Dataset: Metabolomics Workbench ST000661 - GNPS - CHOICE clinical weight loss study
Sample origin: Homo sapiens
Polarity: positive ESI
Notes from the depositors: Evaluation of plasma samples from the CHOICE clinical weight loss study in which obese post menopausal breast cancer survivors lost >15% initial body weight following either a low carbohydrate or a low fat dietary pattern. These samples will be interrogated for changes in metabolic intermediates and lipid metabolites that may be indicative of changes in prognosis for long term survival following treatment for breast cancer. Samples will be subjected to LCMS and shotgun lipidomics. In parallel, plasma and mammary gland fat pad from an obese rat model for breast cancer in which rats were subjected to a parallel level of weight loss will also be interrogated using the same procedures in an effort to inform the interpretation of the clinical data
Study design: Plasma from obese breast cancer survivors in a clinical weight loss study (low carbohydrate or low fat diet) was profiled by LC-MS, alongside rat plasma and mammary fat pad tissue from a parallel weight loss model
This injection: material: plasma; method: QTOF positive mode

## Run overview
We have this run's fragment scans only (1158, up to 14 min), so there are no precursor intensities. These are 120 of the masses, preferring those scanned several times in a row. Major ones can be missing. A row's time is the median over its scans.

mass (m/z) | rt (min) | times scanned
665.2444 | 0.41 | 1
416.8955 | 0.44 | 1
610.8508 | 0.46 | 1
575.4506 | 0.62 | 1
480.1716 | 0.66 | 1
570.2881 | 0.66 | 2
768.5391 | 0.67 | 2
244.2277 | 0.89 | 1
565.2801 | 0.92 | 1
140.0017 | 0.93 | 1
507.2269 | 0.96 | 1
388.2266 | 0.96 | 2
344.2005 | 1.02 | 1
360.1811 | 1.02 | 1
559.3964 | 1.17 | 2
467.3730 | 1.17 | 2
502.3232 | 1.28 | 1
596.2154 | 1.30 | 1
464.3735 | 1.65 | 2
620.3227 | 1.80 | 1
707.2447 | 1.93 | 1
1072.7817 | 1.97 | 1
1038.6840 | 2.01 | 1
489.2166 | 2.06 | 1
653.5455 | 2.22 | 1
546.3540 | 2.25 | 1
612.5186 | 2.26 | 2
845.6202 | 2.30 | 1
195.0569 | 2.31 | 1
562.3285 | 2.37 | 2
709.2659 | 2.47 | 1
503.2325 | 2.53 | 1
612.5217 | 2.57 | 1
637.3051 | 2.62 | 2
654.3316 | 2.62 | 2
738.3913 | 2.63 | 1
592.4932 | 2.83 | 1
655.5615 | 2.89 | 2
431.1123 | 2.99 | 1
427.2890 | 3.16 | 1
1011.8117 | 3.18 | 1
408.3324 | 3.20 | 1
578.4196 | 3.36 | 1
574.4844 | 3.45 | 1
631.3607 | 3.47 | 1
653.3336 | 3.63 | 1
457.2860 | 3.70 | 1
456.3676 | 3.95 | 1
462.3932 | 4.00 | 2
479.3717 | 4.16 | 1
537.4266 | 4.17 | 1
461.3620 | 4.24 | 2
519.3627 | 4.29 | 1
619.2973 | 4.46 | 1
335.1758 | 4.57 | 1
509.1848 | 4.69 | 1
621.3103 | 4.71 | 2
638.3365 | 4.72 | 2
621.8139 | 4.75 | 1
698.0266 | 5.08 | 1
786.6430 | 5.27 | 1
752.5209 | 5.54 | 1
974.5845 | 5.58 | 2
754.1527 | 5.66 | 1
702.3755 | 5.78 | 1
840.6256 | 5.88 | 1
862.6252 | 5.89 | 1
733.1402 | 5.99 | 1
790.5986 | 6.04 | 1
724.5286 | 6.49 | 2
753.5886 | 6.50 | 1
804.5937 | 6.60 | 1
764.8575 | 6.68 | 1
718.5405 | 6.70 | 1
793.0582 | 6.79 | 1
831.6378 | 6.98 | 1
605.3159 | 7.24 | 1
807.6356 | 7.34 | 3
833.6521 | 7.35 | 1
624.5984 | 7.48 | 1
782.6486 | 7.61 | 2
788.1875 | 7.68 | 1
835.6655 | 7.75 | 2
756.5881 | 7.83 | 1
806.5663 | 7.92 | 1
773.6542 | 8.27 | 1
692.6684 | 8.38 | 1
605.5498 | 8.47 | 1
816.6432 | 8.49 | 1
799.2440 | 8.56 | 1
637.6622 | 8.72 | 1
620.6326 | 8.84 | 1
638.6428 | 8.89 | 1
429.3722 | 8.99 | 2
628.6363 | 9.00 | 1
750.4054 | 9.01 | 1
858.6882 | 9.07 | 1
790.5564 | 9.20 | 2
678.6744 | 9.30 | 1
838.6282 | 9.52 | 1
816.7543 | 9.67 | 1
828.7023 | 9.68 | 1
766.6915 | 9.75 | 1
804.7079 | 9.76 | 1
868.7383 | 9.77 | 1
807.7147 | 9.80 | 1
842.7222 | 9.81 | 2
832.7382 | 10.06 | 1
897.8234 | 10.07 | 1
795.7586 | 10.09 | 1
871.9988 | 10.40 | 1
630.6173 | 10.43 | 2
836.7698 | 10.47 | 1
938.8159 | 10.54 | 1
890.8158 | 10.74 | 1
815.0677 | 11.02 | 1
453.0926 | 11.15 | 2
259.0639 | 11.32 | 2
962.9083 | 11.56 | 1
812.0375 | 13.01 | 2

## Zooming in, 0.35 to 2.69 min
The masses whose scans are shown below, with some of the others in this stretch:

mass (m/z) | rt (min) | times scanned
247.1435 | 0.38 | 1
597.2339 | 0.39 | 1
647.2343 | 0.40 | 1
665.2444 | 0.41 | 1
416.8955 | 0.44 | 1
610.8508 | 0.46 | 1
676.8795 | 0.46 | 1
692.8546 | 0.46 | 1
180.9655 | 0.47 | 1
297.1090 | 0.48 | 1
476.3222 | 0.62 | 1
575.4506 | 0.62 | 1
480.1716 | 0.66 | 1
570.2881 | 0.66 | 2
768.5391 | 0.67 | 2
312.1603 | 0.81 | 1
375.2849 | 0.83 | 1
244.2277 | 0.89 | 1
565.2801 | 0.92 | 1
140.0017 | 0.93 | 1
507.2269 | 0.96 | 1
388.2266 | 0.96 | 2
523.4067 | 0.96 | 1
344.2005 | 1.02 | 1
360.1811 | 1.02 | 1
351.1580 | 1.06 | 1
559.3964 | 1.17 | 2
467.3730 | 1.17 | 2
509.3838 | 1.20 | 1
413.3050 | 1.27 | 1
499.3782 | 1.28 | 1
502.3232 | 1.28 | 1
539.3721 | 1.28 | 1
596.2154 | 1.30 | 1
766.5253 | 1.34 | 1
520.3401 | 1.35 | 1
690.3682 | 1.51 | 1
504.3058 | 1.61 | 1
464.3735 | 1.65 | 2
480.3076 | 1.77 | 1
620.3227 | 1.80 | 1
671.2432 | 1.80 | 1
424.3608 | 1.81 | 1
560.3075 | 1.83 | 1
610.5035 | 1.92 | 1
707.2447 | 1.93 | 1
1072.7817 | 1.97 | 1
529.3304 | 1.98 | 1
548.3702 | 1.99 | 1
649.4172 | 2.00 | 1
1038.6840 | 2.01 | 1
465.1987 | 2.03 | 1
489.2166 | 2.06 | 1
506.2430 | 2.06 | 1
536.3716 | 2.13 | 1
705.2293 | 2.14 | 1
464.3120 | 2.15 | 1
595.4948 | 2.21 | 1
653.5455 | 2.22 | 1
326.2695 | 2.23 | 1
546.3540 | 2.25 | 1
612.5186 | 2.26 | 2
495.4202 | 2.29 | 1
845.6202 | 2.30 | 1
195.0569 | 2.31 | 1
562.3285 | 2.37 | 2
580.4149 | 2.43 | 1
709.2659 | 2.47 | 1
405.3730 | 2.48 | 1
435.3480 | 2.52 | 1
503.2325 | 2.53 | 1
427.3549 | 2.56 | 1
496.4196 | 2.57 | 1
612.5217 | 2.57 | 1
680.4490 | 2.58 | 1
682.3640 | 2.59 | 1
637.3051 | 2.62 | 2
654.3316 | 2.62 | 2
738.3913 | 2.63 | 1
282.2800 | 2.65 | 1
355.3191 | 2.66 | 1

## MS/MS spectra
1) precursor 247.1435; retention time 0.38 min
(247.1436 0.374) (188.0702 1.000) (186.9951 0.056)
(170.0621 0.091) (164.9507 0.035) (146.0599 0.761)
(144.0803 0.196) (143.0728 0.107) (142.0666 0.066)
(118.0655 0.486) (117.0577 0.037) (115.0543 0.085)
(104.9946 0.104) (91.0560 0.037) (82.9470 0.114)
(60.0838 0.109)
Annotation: Composition C14H19N2O2+; not identified further. Confidence 1.00. Class: Carboxylic acids and derivatives.
Peak assignments:
115.0543 C9H7+
118.0655 C8H8N+
143.0728 C10H9N+•
144.0803 C10H10N+
146.0599 C9H8NO+
188.0702 C11H10NO2+ (loss of C3H9N)
247.1436 C14H19N2O2+ precursor

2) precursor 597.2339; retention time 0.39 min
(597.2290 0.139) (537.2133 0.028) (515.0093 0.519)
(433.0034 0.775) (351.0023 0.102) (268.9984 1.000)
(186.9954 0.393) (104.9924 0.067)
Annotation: Ion formula probably C33H33N4O7+. This ion alone may not settle the call. Much of the strong signal is not assigned to this ion.

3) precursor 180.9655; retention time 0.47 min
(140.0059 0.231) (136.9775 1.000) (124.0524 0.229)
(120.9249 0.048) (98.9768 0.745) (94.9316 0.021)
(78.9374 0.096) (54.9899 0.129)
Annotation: Likely inorganic or metal-containing ion. Confidence 0.80.

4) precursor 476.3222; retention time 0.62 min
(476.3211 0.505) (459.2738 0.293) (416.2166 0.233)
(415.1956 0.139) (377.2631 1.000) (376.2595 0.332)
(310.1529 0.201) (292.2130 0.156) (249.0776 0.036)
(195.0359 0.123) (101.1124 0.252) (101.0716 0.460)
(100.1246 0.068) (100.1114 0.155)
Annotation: Fragments with one fitting formula: 101.0716 C4H9N2O+, 100.1114 C6H14N+.

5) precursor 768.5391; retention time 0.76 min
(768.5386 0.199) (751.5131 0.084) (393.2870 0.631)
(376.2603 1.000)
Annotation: Ion formula probably C42H70N7O6+. This ion alone may not settle the call. Confidence 0.51.
Peak assignments:
376.2603 C21H34N3O3+
393.2870 C21H37N4O3+
751.5131 C42H67N6O6+ (loss of NH3)
768.5386 C42H70N7O6+ precursor

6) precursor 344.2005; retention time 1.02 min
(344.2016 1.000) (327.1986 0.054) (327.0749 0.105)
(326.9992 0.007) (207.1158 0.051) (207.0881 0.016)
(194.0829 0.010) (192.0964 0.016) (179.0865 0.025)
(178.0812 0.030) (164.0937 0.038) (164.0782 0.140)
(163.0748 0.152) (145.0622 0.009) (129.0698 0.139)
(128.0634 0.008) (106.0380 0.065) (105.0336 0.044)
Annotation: Ion formula probably C24H26NO+.

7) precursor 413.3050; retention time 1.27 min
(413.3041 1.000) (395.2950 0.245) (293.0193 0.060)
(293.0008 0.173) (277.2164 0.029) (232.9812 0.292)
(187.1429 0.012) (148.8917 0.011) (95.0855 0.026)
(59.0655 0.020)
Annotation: Ion formula probably C27H41O3+.

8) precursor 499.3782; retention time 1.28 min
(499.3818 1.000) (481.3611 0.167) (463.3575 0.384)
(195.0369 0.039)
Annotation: Ion formula probably C32H51O4+. Confidence 0.90.
Peak assignments:
463.3575 C32H47O2+ (loss of 2 H2O)
499.3818 C32H51O4+ precursor

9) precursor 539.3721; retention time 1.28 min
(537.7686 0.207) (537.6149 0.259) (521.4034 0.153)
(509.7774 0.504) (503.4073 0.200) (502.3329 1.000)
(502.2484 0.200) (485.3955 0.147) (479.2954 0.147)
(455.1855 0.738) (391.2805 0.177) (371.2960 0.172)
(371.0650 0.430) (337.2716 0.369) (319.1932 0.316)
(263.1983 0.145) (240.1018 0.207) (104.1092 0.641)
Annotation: Ion formula probably C32H52NaO5+. This ion alone may not settle the call.

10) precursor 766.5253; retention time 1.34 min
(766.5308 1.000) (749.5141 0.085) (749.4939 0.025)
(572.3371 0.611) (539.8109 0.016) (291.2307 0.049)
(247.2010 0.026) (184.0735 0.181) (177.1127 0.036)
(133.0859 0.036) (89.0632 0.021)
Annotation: Ion formula probably C39H76NO13+.

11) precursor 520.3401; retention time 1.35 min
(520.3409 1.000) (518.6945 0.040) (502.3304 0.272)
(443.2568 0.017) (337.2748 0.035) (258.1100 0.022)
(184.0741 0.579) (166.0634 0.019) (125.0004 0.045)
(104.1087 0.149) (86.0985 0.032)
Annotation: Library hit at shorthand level: LPC 18:2 | C26H50NO7P | [M+H]+. Double-bond position and branching are not determined. (lysophosphatidylcholine).
Peak assignments:
125.0004 C2H6O4P+
184.0741 C5H15NO4P+
258.1100 C8H21NO6P+
337.2748 C21H37O3+
443.2568 C23H40O6P+
502.3304 C26H49NO6P+ (loss of H2O)
520.3409 C26H51NO7P+ precursor

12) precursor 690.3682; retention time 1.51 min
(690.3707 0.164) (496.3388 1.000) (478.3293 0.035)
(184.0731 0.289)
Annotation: Candidate ion formulas, none certain: C33H56NO14+ 0.09.

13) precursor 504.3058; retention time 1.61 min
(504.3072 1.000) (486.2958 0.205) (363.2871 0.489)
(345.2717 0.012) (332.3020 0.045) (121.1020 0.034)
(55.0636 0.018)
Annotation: lysophosphatidylethanolamine; LPE 20:3; C25H46NO7P; [M+H]+.
Peak assignments:
121.1020 C9H13+
486.2958 C25H45NO6P+ (loss of H2O)
504.3072 C25H47NO7P+ precursor

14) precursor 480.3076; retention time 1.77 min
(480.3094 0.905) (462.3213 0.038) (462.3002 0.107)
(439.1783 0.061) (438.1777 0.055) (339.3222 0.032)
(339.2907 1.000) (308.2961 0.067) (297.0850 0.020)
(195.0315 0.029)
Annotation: Level 3: LPE 18:1 | C23H46NO7P | [M+H]+.
Peak assignments:
308.2961 C20H38NO+
339.2907 C21H39O3+
462.3002 C23H45NO6P+ (loss of H2O)
480.3094 C23H47NO7P+ precursor

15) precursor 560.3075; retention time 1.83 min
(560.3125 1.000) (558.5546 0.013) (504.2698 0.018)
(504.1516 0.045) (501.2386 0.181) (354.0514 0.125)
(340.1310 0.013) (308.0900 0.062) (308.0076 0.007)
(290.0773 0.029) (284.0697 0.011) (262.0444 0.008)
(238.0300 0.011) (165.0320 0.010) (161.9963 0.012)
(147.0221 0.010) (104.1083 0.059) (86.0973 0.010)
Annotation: A weak lead: LPC 18:1, C26H52NO7P, [M+K]+.

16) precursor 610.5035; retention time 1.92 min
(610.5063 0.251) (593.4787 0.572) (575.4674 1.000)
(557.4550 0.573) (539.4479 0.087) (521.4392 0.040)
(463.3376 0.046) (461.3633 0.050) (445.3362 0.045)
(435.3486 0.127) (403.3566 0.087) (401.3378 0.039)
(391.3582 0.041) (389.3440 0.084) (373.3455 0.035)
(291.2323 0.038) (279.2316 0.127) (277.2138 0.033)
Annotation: Ion C36H68NO6+, likely [M+NH4]+ of C36H64O6; structure open. Confidence 0.97.
Peak assignments:
279.2316 C18H31O2+
389.3440 C26H45O2+
391.3582 C26H47O2+
403.3566 C27H47O2+
435.3486 C27H47O4+
539.4479 C36H59O3+
557.4550 C36H61O4+ (loss of 2 H2O + NH3)
575.4674 C36H63O5+ (loss of H2O + NH3)
593.4787 C36H65O6+ (loss of NH3)
610.5063 C36H68NO6+ precursor

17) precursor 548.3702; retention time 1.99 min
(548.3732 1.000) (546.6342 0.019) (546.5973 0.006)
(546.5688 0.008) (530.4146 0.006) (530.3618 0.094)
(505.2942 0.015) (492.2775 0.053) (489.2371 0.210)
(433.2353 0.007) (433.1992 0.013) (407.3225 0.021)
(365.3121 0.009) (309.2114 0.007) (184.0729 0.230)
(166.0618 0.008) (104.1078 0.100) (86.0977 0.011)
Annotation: [M+H]+ of LPC 20:2, C28H54NO7P (rule-based lipid annotation). The chain is known only by its carbons and double bonds.
Peak assignments:
104.1078 C5H14NO+
184.0729 C5H15NO4P+
530.3618 C28H53NO6P+ (loss of H2O)
548.3732 C28H55NO7P+ precursor

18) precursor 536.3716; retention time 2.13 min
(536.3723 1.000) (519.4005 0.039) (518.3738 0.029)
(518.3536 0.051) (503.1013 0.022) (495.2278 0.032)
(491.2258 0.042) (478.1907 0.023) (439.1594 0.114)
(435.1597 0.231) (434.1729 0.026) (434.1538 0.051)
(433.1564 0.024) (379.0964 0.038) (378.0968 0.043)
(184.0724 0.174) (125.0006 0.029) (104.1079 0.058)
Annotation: Fragments are those of a lysophosphatidylcholine. Mass fits LPC 19:1, C27H54NO7P, as [M+H]+.
Peak assignments:
104.1079 C5H14NO+
125.0006 C2H6O4P+
536.3723 C27H55NO7P+ precursor

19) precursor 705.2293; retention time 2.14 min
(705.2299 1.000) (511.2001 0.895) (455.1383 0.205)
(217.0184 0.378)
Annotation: Candidate ion formulas, none certain: C34H42O14P+ 0.08.

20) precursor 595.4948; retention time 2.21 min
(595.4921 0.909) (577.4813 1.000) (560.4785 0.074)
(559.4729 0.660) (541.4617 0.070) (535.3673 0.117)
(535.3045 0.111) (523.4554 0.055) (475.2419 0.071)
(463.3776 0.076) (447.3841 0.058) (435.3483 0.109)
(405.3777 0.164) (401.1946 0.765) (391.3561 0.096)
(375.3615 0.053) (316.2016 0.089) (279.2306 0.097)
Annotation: Ion formula probably C36H67O6+. This scan alone may not settle the call. Confidence 0.68.
Peak assignments:
279.2306 C18H31O2+
375.3615 C26H47O+
391.3561 C26H47O2+
435.3483 C27H47O4+
447.3841 C29H51O3+
463.3776 C29H51O4+
541.4617 C36H61O3+ (loss of 3 H2O)
559.4729 C36H63O4+ (loss of 2 H2O)
577.4813 C36H65O5+ (loss of H2O)
595.4921 C36H67O6+ precursor

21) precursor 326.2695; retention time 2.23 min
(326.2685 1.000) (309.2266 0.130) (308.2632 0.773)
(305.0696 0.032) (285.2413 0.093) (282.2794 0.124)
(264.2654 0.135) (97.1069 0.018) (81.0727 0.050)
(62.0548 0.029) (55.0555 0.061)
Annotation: Ion formula probably C19H36NO3+. This scan alone may not settle the call.

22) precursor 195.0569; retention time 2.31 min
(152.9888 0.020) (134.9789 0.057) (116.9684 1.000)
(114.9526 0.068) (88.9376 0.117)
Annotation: Likely inorganic or metal-containing ion. Confidence 0.80.

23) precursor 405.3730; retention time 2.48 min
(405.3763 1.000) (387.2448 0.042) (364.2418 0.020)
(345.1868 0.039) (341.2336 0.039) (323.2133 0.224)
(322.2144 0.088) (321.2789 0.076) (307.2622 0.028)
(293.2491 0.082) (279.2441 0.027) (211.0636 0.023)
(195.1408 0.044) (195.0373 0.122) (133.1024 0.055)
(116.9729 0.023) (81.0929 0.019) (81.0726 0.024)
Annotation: Fragments with one fitting formula: 133.1024 C10H13+.

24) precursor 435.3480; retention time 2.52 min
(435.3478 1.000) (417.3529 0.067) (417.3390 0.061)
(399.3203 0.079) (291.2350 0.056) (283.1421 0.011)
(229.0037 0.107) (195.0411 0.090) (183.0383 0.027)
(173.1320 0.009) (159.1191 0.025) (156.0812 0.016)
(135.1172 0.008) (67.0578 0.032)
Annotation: Precursor loses H2O to 417.3390. Fragments with one fitting formula: 156.0812 C11H10N+, 135.1172 C10H15+.

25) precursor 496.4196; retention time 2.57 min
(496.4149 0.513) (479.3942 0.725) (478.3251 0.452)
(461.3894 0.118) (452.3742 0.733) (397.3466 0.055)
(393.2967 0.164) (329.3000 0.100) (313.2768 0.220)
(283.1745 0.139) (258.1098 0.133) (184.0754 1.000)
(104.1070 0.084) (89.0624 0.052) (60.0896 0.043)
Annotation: Precursor loses NH3 to 479.3942. Fragments with one fitting formula: 104.1070 C5H14NO+.

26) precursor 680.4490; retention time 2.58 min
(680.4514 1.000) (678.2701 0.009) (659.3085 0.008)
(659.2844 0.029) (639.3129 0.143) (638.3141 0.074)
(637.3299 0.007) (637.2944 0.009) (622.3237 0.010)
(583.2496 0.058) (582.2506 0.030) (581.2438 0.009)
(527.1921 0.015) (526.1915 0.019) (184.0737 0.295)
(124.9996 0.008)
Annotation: Ion formula probably C34H67NO10P+.

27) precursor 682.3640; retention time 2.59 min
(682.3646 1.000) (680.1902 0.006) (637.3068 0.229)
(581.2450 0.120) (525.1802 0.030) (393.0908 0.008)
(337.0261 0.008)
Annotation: Candidate ion formulas, none certain: C31H56NO15+ 0.30. Precursor loses C2H7N to 637.3068.

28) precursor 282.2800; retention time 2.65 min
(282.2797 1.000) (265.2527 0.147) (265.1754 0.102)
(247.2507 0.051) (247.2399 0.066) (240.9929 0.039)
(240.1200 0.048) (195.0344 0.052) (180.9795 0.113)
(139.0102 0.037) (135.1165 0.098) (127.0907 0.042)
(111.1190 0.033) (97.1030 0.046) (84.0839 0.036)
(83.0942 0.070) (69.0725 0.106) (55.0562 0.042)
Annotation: Ion formula probably C18H36NO+.

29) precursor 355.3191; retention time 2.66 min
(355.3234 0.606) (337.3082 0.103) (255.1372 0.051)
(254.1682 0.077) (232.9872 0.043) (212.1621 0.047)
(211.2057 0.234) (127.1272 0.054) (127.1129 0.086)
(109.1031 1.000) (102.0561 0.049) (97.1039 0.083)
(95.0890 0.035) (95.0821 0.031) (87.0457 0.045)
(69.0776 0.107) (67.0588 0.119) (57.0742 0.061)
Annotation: Precursor loses H2O to 337.3082. Fragments with one fitting formula: 127.1129 C8H15O+.

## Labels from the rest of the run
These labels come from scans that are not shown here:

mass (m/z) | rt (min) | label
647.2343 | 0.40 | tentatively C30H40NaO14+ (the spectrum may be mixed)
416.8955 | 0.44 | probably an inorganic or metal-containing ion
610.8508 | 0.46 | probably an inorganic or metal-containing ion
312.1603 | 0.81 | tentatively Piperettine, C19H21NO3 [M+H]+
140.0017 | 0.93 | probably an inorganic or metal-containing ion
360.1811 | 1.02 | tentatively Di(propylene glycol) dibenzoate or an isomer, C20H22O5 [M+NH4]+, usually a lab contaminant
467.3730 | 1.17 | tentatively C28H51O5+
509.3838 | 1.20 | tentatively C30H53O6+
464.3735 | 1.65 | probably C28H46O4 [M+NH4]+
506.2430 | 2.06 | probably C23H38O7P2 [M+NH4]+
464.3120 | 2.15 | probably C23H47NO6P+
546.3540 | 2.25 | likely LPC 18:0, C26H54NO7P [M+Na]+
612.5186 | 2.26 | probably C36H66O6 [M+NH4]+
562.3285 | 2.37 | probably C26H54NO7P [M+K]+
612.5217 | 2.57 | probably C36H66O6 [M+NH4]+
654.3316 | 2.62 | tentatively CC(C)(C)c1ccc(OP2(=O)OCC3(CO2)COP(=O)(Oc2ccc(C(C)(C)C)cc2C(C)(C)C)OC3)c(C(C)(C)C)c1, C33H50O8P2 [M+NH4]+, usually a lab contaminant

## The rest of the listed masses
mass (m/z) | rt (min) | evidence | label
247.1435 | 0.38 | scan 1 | C14H19N2O2+
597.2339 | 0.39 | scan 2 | tentatively C33H33N4O7+ (the spectrum may be mixed)
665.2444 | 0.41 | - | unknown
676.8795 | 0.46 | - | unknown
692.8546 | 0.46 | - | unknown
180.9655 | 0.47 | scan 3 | probably an inorganic or metal-containing ion
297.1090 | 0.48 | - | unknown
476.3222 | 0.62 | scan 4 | unknown
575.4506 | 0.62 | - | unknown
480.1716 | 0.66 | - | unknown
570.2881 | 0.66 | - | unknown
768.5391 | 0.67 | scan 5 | tentatively C42H70N7O6+
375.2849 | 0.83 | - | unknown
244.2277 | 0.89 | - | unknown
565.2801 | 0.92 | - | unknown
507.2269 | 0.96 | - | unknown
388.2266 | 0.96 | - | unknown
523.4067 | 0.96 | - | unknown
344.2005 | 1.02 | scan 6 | tentatively C24H26NO+
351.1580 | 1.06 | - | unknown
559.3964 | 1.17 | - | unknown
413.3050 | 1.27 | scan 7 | tentatively C27H41O3+
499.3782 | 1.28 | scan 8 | tentatively C32H51O4+
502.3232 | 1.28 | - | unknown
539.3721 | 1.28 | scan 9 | tentatively C32H52NaO5+
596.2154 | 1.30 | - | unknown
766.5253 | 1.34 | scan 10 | tentatively C39H76NO13+
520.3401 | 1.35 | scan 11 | putatively LPC 18:2, C26H50NO7P [M+H]+
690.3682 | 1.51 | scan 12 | unknown
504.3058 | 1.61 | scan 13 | LPE 20:3, C25H46NO7P [M+H]+
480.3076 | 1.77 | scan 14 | LPE 18:1, C23H46NO7P [M+H]+
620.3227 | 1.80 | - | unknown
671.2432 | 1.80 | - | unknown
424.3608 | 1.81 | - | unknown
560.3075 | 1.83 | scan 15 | tentatively LPC 18:1, C26H52NO7P [M+K]+
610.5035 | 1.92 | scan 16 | probably C36H64O6 [M+NH4]+
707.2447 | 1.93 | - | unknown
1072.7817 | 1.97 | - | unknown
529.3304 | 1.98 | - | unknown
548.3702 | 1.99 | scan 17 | LPC 20:2, C28H54NO7P [M+H]+
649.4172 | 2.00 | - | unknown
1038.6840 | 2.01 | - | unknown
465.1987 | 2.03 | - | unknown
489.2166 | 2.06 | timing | probably [M+H]+ of the molecule that gives 506.2430 (C23H38O7P2)
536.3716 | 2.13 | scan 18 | LPC 19:1, C27H54NO7P [M+H]+
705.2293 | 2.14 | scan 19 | unknown
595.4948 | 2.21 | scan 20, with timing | probably [M+H]+ of the molecule that gives 612.5186 (C36H66O6)
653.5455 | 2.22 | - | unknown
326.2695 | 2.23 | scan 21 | tentatively C19H36NO3+
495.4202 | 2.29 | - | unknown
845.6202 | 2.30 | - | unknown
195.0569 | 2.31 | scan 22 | probably an inorganic or metal-containing ion
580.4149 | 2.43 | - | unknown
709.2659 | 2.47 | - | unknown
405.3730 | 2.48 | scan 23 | unknown
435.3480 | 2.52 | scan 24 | unknown
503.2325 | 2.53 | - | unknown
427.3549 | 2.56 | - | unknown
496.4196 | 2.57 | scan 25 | unknown
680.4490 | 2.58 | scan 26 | tentatively C34H67NO10P+
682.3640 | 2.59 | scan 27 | unknown
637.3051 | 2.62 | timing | probably [M+H]+ of the molecule that gives 654.3316 (C33H50O8P2), usually a lab contaminant
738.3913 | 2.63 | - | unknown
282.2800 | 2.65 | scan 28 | tentatively C18H36NO+
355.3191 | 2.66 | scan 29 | unknown

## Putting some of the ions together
- At 2.06 min, 2 masses probably come from one molecule, C23H38O7P2: 506.2430 [M+NH4]+ and 489.2166 [M+H]+.
- At 2.26 min, 2 masses probably come from one molecule, C36H66O6: 612.5186 [M+NH4]+ and 595.4948 [M+H]+.
- At 2.62 min, 2 masses probably come from one molecule, tentatively CC(C)(C)c1ccc(OP2(=O)OCC3(CO2)COP(=O)(Oc2ccc(C(C)(C)C)cc2C(C)(C)C)OC3)c(C(C)(C)C)c1 (C33H50O8P2), usually a lab contaminant: 654.3316 [M+NH4]+ and 637.3051 [M+H]+.